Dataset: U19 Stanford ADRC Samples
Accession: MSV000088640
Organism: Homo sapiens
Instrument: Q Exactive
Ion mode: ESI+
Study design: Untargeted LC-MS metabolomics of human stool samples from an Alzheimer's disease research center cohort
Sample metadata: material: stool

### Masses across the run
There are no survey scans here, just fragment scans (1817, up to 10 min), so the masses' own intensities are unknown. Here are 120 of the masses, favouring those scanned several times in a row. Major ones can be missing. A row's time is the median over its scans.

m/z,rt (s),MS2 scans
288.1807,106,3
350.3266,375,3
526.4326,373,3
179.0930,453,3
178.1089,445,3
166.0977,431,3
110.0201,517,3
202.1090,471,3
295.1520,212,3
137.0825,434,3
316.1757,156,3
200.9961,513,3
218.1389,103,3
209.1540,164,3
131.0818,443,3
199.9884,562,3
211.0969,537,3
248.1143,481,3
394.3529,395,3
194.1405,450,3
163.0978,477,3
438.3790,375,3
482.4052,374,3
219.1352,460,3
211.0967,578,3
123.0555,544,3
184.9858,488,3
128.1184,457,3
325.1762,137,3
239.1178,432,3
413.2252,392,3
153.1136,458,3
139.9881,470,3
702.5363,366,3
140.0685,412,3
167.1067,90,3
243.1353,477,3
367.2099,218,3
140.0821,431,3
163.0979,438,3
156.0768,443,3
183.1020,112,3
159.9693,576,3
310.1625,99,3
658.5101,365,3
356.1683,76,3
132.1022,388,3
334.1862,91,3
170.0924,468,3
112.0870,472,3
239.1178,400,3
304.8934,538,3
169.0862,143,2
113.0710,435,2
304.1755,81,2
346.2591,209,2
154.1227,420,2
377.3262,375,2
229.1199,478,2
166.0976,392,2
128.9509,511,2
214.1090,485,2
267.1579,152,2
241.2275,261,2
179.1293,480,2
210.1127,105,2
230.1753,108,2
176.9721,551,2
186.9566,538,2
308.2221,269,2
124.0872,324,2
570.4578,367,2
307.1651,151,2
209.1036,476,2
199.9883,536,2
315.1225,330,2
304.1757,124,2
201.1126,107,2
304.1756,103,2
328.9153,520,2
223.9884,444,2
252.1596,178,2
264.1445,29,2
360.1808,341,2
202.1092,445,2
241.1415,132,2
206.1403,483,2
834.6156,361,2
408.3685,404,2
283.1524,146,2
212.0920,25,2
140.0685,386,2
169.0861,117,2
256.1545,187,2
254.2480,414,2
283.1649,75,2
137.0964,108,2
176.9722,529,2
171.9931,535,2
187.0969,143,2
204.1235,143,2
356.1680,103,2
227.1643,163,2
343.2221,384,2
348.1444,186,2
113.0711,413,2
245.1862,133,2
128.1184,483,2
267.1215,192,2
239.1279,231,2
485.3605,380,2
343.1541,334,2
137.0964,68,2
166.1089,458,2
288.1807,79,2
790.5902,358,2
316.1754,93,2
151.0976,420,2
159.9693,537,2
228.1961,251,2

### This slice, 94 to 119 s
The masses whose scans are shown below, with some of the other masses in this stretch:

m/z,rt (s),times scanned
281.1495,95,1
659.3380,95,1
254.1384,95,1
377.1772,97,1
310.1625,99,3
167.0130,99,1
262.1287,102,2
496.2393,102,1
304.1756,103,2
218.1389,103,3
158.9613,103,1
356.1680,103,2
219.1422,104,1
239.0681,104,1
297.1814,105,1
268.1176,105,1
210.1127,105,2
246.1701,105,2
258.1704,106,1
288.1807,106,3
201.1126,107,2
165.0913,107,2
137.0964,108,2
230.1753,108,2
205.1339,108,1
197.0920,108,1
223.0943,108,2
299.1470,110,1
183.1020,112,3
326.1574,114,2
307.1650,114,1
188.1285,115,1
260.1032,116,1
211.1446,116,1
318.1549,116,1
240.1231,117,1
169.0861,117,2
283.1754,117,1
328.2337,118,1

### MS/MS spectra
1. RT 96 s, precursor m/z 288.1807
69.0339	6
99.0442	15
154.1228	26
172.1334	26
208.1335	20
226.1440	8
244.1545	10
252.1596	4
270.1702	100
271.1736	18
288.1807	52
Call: C14H26NO5+; most likely C14H25NO5 as [M+H]+. No structure assigned.
Peaks: m/z 288.1807 C14H26NO5+ (precursor) | m/z 270.1702 C14H24NO4+ (H2O lost) | m/z 252.1596 C14H22NO3+ (2 H2O lost) | m/z 244.1545 C12H22NO4+ (C2H4O lost) | m/z 226.1440 C12H20NO3+ (C2H6O2 lost) | m/z 208.1335 C12H18NO2+ | m/z 172.1334 C9H18NO2+ | m/z 154.1228 C9H16NO+ | m/z 99.0442 C5H7O2+ | m/z 69.0339 C4H5O+

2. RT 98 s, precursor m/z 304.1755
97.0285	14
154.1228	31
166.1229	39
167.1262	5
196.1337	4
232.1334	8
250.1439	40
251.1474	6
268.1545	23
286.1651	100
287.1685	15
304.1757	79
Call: C14H26NO6+; most likely C14H25NO6 as [M+H]+. No structure assigned.
Peaks: m/z 304.1757 C14H26NO6+ (precursor) | m/z 286.1651 C14H24NO5+ (H2O lost) | m/z 268.1545 C14H22NO4+ (2 H2O lost) | m/z 250.1439 C14H20NO3+ (3 H2O lost) | m/z 232.1334 C14H18NO2+ | m/z 196.1337 C11H18NO2+ | m/z 166.1229 C10H16NO+ | m/z 154.1228 C9H16NO+ | m/z 97.0285 C5H5O2+
Candidates for C14H25NO6 [M+H]+, with the chance of each: O=C(O)CC1(CNCC2(O)OCC(O)C2O)CCCCC1 (in silico), p=14% | CC(C)CC1CC(=O)N(CC2(O)OCC(O)C(O)C2O)C1, p=3% | none of these, p=83%

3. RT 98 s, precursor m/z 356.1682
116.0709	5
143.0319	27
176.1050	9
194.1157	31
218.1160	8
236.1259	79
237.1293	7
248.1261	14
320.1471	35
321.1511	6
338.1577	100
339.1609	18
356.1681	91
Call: The ion is C15H27NNaO7+.
Peaks: m/z 356.1681 C15H27NNaO7+ (precursor) | m/z 338.1577 C15H25NNaO6+ (H2O lost) | m/z 248.1261 C12H19NNaO3+ | m/z 236.1259 C11H19NNaO3+ | m/z 218.1160 C11H17NNaO2+ | m/z 194.1157 C9H17NNaO2+ | m/z 176.1050 C9H15NNaO+ | m/z 143.0319 C4H8NaO4+ | m/z 116.0709 C5H10NO2+

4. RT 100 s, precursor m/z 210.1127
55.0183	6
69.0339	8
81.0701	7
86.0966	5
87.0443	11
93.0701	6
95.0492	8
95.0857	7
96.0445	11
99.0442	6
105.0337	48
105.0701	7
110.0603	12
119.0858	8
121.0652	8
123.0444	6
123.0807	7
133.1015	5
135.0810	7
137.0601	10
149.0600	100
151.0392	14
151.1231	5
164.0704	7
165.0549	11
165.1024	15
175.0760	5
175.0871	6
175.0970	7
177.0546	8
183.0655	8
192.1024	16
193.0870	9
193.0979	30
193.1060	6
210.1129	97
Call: C11H16NO3+; most likely C11H15NO3 as [M+H]+. No structure assigned.
Peaks: m/z 210.1129 C11H16NO3+ (precursor) | m/z 193.0870 C11H13O3+ (NH3 lost) | m/z 192.1024 C11H14NO2+ (H2O lost) | m/z 175.0760 C11H11O2+ (H2O + NH3 lost) | m/z 165.0549 C9H9O3+ (C2H7N lost) | m/z 164.0704 C9H10NO2+ (C2H6O lost) | m/z 151.0392 C8H7O3+ (C3H9N lost) | m/z 149.0600 C9H9O2+ (C2H7NO lost) | m/z 137.0601 C8H9O2+ (C3H7NO lost) | m/z 135.0810 C9H11O+ (C2H5NO2 lost) | m/z 133.1015 C10H13+ (CH3NO3 lost) | m/z 123.0807 C8H11O+ (C3H5NO2 lost) | m/z 123.0444 C7H7O2+ (C4H9NO lost) | m/z 121.0652 C8H9O+ (C3H7NO2 lost) | m/z 119.0858 C9H11+ (C2H5NO3 lost) | m/z 110.0603 C6H8NO+ | m/z 105.0701 C8H9+ | m/z 105.0337 C7H5O+ | m/z 99.0442 C5H7O2+ | m/z 96.0445 C5H6NO+ | m/z 95.0857 C7H11+ | m/z 95.0492 C6H7O+ | m/z 93.0701 C7H9+ | m/z 87.0443 C4H7O2+ | m/z 86.0966 C5H12N+ | m/z 81.0701 C6H9+ | m/z 69.0339 C4H5O+ | m/z 55.0183 C3H3O+
Candidates for C11H15NO3 [M+H]+, with the chance of each: N,N-bis(2-hydroxyethyl)benzamide, O=C(c1ccccc1)N(CCO)CCO, p=42% | none of these, p=58%

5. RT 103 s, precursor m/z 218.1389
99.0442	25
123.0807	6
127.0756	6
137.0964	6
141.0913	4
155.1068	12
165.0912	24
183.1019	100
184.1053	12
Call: C10H20NO4+; most likely C10H16O4 as [M+NH4]+. No structure assigned.
Peaks: m/z 183.1019 C10H15O3+ (H2O + NH3 lost) | m/z 165.0912 C10H13O2+ (2 H2O + NH3 lost) | m/z 155.1068 C9H15O2+ (CH5NO2 lost) | m/z 141.0913 C8H13O2+ (C2H7NO2 lost) | m/z 137.0964 C9H13O+ | m/z 127.0756 C7H11O2+ (C3H9NO2 lost) | m/z 123.0807 C8H11O+ | m/z 99.0442 C5H7O2+
Candidates for C10H16O4 [M+NH4]+, with the chance of each: 6,9-dioxo-decanoic acid, CC(=O)CCC(=O)CCCCC(=O)O, p=18% | none of these, p=82%

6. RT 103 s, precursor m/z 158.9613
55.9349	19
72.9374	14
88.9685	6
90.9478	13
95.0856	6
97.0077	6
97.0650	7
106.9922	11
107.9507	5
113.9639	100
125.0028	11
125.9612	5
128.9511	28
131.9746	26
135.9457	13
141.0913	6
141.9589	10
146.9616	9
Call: Likely inorganic or metal-containing ion.

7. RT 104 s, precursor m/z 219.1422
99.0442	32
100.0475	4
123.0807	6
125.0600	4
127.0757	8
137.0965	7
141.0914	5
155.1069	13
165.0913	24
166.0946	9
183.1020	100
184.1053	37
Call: C10H20NO4+; most likely C10H16O4 as [M+NH4]+. No structure assigned. What was isolated is the M+1 isotope of that ion.

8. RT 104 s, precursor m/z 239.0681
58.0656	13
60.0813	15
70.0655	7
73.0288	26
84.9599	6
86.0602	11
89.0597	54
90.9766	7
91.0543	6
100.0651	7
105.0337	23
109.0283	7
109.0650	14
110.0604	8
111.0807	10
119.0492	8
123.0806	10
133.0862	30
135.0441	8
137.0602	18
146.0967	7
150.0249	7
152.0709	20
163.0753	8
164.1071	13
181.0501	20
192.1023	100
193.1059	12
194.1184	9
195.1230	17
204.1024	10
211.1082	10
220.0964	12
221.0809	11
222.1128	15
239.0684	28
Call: Comes out with scan 5, and together they fit one molecule, C10H16O4, as [M+NH4]+ there and [M+K]+ here. So this ion is probably C10H16KO4+.

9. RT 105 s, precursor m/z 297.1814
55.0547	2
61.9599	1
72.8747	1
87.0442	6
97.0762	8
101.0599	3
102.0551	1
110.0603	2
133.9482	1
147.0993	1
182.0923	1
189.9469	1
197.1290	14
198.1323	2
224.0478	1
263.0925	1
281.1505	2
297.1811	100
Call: Tentative composition C15H25N2O4+.
Peaks: m/z 297.1811 C15H25N2O4+ (precursor) | m/z 281.1505 C14H21N2O4+ (CH4 lost) | m/z 197.1290 C10H17N2O2+ | m/z 110.0603 C6H8NO+ | m/z 102.0551 C4H8NO2+ | m/z 101.0599 C5H9O2+ | m/z 97.0762 C5H9N2+ | m/z 87.0442 C4H7O2+ | m/z 55.0547 C4H7+

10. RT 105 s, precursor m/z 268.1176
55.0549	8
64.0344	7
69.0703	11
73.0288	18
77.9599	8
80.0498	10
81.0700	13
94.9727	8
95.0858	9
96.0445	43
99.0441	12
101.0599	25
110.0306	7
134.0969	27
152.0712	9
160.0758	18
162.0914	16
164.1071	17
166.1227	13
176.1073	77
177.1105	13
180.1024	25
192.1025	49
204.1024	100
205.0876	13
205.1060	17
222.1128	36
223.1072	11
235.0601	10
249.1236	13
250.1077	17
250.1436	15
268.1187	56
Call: C13H18NO5+; most likely C13H17NO5 as [M+H]+. No structure assigned.
Peaks: m/z 268.1187 C13H18NO5+ (precursor) | m/z 250.1077 C13H16NO4+ (H2O lost) | m/z 222.1128 C12H16NO3+ (CH2O2 lost) | m/z 204.1024 C12H14NO2+ (CH2O2 + H2O lost) | m/z 192.1025 C11H14NO2+ (C2H4O3 lost) | m/z 180.1024 C10H14NO2+ (C3H4O3 lost) | m/z 176.1073 C11H14NO+ (C2H4O4 lost) | m/z 166.1227 C10H16NO+ | m/z 164.1071 C10H14NO+ | m/z 162.0914 C10H12NO+ | m/z 160.0758 C10H10NO+ | m/z 152.0712 C8H10NO2+ | m/z 134.0969 C9H12N+ | m/z 101.0599 C5H9O2+ | m/z 99.0441 C5H7O2+ | m/z 96.0445 C5H6NO+ | m/z 95.0858 C7H11+ | m/z 81.0700 C6H9+ | m/z 80.0498 C5H6N+ | m/z 73.0288 C3H5O2+ | m/z 69.0703 C5H9+ | m/z 55.0549 C4H7+

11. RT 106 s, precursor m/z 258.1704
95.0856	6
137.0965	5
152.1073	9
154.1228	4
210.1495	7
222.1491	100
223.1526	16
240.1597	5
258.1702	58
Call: The ion is C13H24NO4+.
Peaks: m/z 258.1702 C13H24NO4+ (precursor) | m/z 240.1597 C13H22NO3+ (H2O lost) | m/z 222.1491 C13H20NO2+ (2 H2O lost) | m/z 210.1495 C12H20NO2+ (CH4O2 lost) | m/z 154.1228 C9H16NO+ | m/z 152.1073 C9H14NO+ | m/z 137.0965 C9H13O+ | m/z 95.0856 C7H11+

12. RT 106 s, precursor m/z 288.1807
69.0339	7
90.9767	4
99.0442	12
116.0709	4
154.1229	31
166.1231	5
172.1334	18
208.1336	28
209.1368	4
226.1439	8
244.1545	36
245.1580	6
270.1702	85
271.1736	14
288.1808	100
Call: C14H26NO5+; most likely C14H25NO5 as [M+H]+. No structure assigned.
Peaks: m/z 288.1808 C14H26NO5+ (precursor) | m/z 270.1702 C14H24NO4+ (H2O lost) | m/z 244.1545 C12H22NO4+ (C2H4O lost) | m/z 226.1439 C12H20NO3+ (C2H6O2 lost) | m/z 208.1336 C12H18NO2+ | m/z 172.1334 C9H18NO2+ | m/z 166.1231 C10H16NO+ | m/z 154.1229 C9H16NO+ | m/z 116.0709 C5H10NO2+ | m/z 99.0442 C5H7O2+ | m/z 69.0339 C4H5O+

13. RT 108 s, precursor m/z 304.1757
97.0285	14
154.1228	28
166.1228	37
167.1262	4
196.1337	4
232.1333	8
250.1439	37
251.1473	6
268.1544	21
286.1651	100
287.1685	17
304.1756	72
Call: C14H26NO6+; most likely C14H25NO6 as [M+H]+. No structure assigned.
Peaks: m/z 304.1756 C14H26NO6+ (precursor) | m/z 286.1651 C14H24NO5+ (H2O lost) | m/z 268.1544 C14H22NO4+ (2 H2O lost) | m/z 250.1439 C14H20NO3+ (3 H2O lost) | m/z 232.1333 C14H18NO2+ | m/z 196.1337 C11H18NO2+ | m/z 166.1228 C10H16NO+ | m/z 154.1228 C9H16NO+ | m/z 97.0285 C5H5O2+
Candidates for C14H25NO6 [M+H]+, with the chance of each: O=C(O)CC1(CNCC2(O)OCC(O)C2O)CCCCC1 (in silico), p=14% | CC(C)CC1CC(=O)N(CC2(O)OCC(O)C(O)C2O)C1, p=3% | none of these, p=83%

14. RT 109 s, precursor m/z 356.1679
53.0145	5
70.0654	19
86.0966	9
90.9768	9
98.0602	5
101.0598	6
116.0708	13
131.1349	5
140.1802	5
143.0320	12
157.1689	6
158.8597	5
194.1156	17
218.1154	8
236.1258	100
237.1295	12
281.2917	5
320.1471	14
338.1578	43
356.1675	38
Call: C15H27NNaO7+; most likely C15H27NO7 as [M+Na]+. No structure assigned.
Peaks: m/z 356.1675 C15H27NNaO7+ (precursor) | m/z 338.1578 C15H25NNaO6+ (H2O lost) | m/z 236.1258 C11H19NNaO3+ | m/z 218.1154 C11H17NNaO2+ | m/z 194.1156 C9H17NNaO2+ | m/z 143.0320 C4H8NaO4+ | m/z 116.0708 C5H10NO2+ | m/z 101.0598 C5H9O2+ | m/z 98.0602 C5H8NO+ | m/z 86.0966 C5H12N+ | m/z 70.0654 C4H8N+

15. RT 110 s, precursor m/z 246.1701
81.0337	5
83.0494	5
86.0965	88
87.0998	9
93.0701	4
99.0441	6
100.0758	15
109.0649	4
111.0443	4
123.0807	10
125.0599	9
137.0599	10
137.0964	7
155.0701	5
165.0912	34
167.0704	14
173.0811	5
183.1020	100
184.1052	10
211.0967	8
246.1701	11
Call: The ion is C12H24NO4+.
Peaks: m/z 246.1701 C12H24NO4+ (precursor) | m/z 183.1020 C10H15O3+ | m/z 173.0811 C8H13O4+ (C4H11N lost) | m/z 165.0912 C10H13O2+ | m/z 137.0964 C9H13O+ | m/z 125.0599 C7H9O2+ | m/z 123.0807 C8H11O+ | m/z 111.0443 C6H7O2+ | m/z 109.0649 C7H9O+ | m/z 100.0758 C5H10NO+ | m/z 99.0441 C5H7O2+ | m/z 93.0701 C7H9+ | m/z 86.0965 C5H12N+ | m/z 83.0494 C5H7O+ | m/z 81.0337 C5H5O+

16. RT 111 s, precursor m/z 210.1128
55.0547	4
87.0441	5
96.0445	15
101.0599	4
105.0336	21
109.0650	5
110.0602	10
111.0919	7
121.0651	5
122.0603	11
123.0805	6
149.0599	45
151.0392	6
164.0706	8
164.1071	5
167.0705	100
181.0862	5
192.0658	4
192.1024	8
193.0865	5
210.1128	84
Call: The ion is C11H16NO3+.
Peaks: m/z 210.1128 C11H16NO3+ (precursor) | m/z 193.0865 C11H13O3+ (NH3 lost) | m/z 192.1024 C11H14NO2+ (H2O lost) | m/z 181.0862 C10H13O3+ (CH3N lost) | m/z 167.0705 C9H11O3+ (C2H5N lost) | m/z 164.1071 C10H14NO+ (CH2O2 lost) | m/z 164.0706 C9H10NO2+ (C2H6O lost) | m/z 151.0392 C8H7O3+ (C3H9N lost) | m/z 149.0599 C9H9O2+ (C2H7NO lost) | m/z 123.0805 C8H11O+ (C3H5NO2 lost) | m/z 122.0603 C7H8NO+ (C4H8O2 lost) | m/z 121.0651 C8H9O+ (C3H7NO2 lost) | m/z 110.0602 C6H8NO+ | m/z 109.0650 C7H9O+ | m/z 105.0336 C7H5O+ | m/z 101.0599 C5H9O2+ | m/z 96.0445 C5H6NO+ | m/z 87.0441 C4H7O2+ | m/z 55.0547 C4H7+

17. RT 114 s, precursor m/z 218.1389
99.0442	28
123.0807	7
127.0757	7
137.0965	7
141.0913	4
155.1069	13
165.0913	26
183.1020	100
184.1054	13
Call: C10H20NO4+; most likely C10H16O4 as [M+NH4]+. No structure assigned.
Peaks: m/z 183.1020 C10H15O3+ (H2O + NH3 lost) | m/z 165.0913 C10H13O2+ (2 H2O + NH3 lost) | m/z 155.1069 C9H15O2+ (CH5NO2 lost) | m/z 141.0913 C8H13O2+ (C2H7NO2 lost) | m/z 137.0965 C9H13O+ | m/z 127.0757 C7H11O2+ (C3H9NO2 lost) | m/z 123.0807 C8H11O+ | m/z 99.0442 C5H7O2+
Candidates for C10H16O4 [M+NH4]+, with the chance of each: 6,9-dioxo-decanoic acid, CC(=O)CCC(=O)CCCCC(=O)O, p=18% | none of these, p=82%

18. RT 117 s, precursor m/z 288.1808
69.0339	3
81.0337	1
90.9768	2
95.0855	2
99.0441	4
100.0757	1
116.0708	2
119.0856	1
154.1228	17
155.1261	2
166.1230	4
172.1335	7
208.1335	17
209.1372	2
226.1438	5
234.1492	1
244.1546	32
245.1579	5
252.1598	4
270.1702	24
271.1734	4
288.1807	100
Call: C14H26NO5+; most likely C14H25NO5 as [M+H]+. No structure assigned.
Peaks: m/z 288.1807 C14H26NO5+ (precursor) | m/z 270.1702 C14H24NO4+ (H2O lost) | m/z 252.1598 C14H22NO3+ (2 H2O lost) | m/z 244.1546 C12H22NO4+ (C2H4O lost) | m/z 234.1492 C14H20NO2+ (3 H2O lost) | m/z 226.1438 C12H20NO3+ (C2H6O2 lost) | m/z 208.1335 C12H18NO2+ | m/z 172.1335 C9H18NO2+ | m/z 166.1230 C10H16NO+ | m/z 154.1228 C9H16NO+ | m/z 119.0856 C9H11+ | m/z 116.0708 C5H10NO2+ | m/z 100.0757 C5H10NO+ | m/z 99.0441 C5H7O2+ | m/z 95.0855 C7H11+ | m/z 81.0337 C5H5O+ | m/z 69.0339 C4H5O+

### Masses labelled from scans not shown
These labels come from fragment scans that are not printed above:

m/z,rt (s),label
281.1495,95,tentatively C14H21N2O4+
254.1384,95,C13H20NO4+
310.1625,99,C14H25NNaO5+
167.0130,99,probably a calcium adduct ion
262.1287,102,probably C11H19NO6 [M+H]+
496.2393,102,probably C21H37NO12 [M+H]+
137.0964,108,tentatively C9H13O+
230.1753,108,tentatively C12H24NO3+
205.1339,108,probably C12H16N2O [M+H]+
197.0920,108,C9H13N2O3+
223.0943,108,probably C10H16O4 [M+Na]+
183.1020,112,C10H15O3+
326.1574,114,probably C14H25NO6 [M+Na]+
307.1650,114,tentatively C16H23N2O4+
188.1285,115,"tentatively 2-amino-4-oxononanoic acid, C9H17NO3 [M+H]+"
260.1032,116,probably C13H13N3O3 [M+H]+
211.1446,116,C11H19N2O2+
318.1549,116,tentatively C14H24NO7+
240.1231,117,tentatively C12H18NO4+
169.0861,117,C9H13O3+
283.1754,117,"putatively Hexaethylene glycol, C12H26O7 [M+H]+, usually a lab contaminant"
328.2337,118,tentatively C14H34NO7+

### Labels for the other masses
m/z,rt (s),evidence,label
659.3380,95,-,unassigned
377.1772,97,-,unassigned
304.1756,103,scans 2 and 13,probably C14H25NO6 [M+H]+
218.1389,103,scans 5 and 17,probably C10H16O4 [M+NH4]+
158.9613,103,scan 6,probably an inorganic or metal-containing ion
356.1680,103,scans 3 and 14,probably C15H27NO7 [M+Na]+
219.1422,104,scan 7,perhaps an isotope peak of C10H20NO4+
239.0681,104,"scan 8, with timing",probably [M+K]+ of the molecule that gives 218.1389 (C10H16O4)
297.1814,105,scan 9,tentatively C15H25N2O4+
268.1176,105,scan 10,probably C13H17NO5 [M+H]+
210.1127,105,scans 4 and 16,probably C11H15NO3 [M+H]+
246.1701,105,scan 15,C12H24NO4+
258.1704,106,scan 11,C13H24NO4+
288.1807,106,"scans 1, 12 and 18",probably C14H25NO5 [M+H]+
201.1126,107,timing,probably [M+H]+ of the molecule that gives 218.1389 (C10H16O4)
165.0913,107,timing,probably [M+H-2H2O]+ of the molecule that gives 218.1389 (C10H16O4)
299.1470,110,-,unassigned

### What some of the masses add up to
- At 103 s, 4 masses probably come from one molecule, C10H16O4: 218.1389 [M+NH4]+, 201.1126 [M+H]+, 239.0681 [M+K]+ and 165.0913 [M+H-2H2O]+.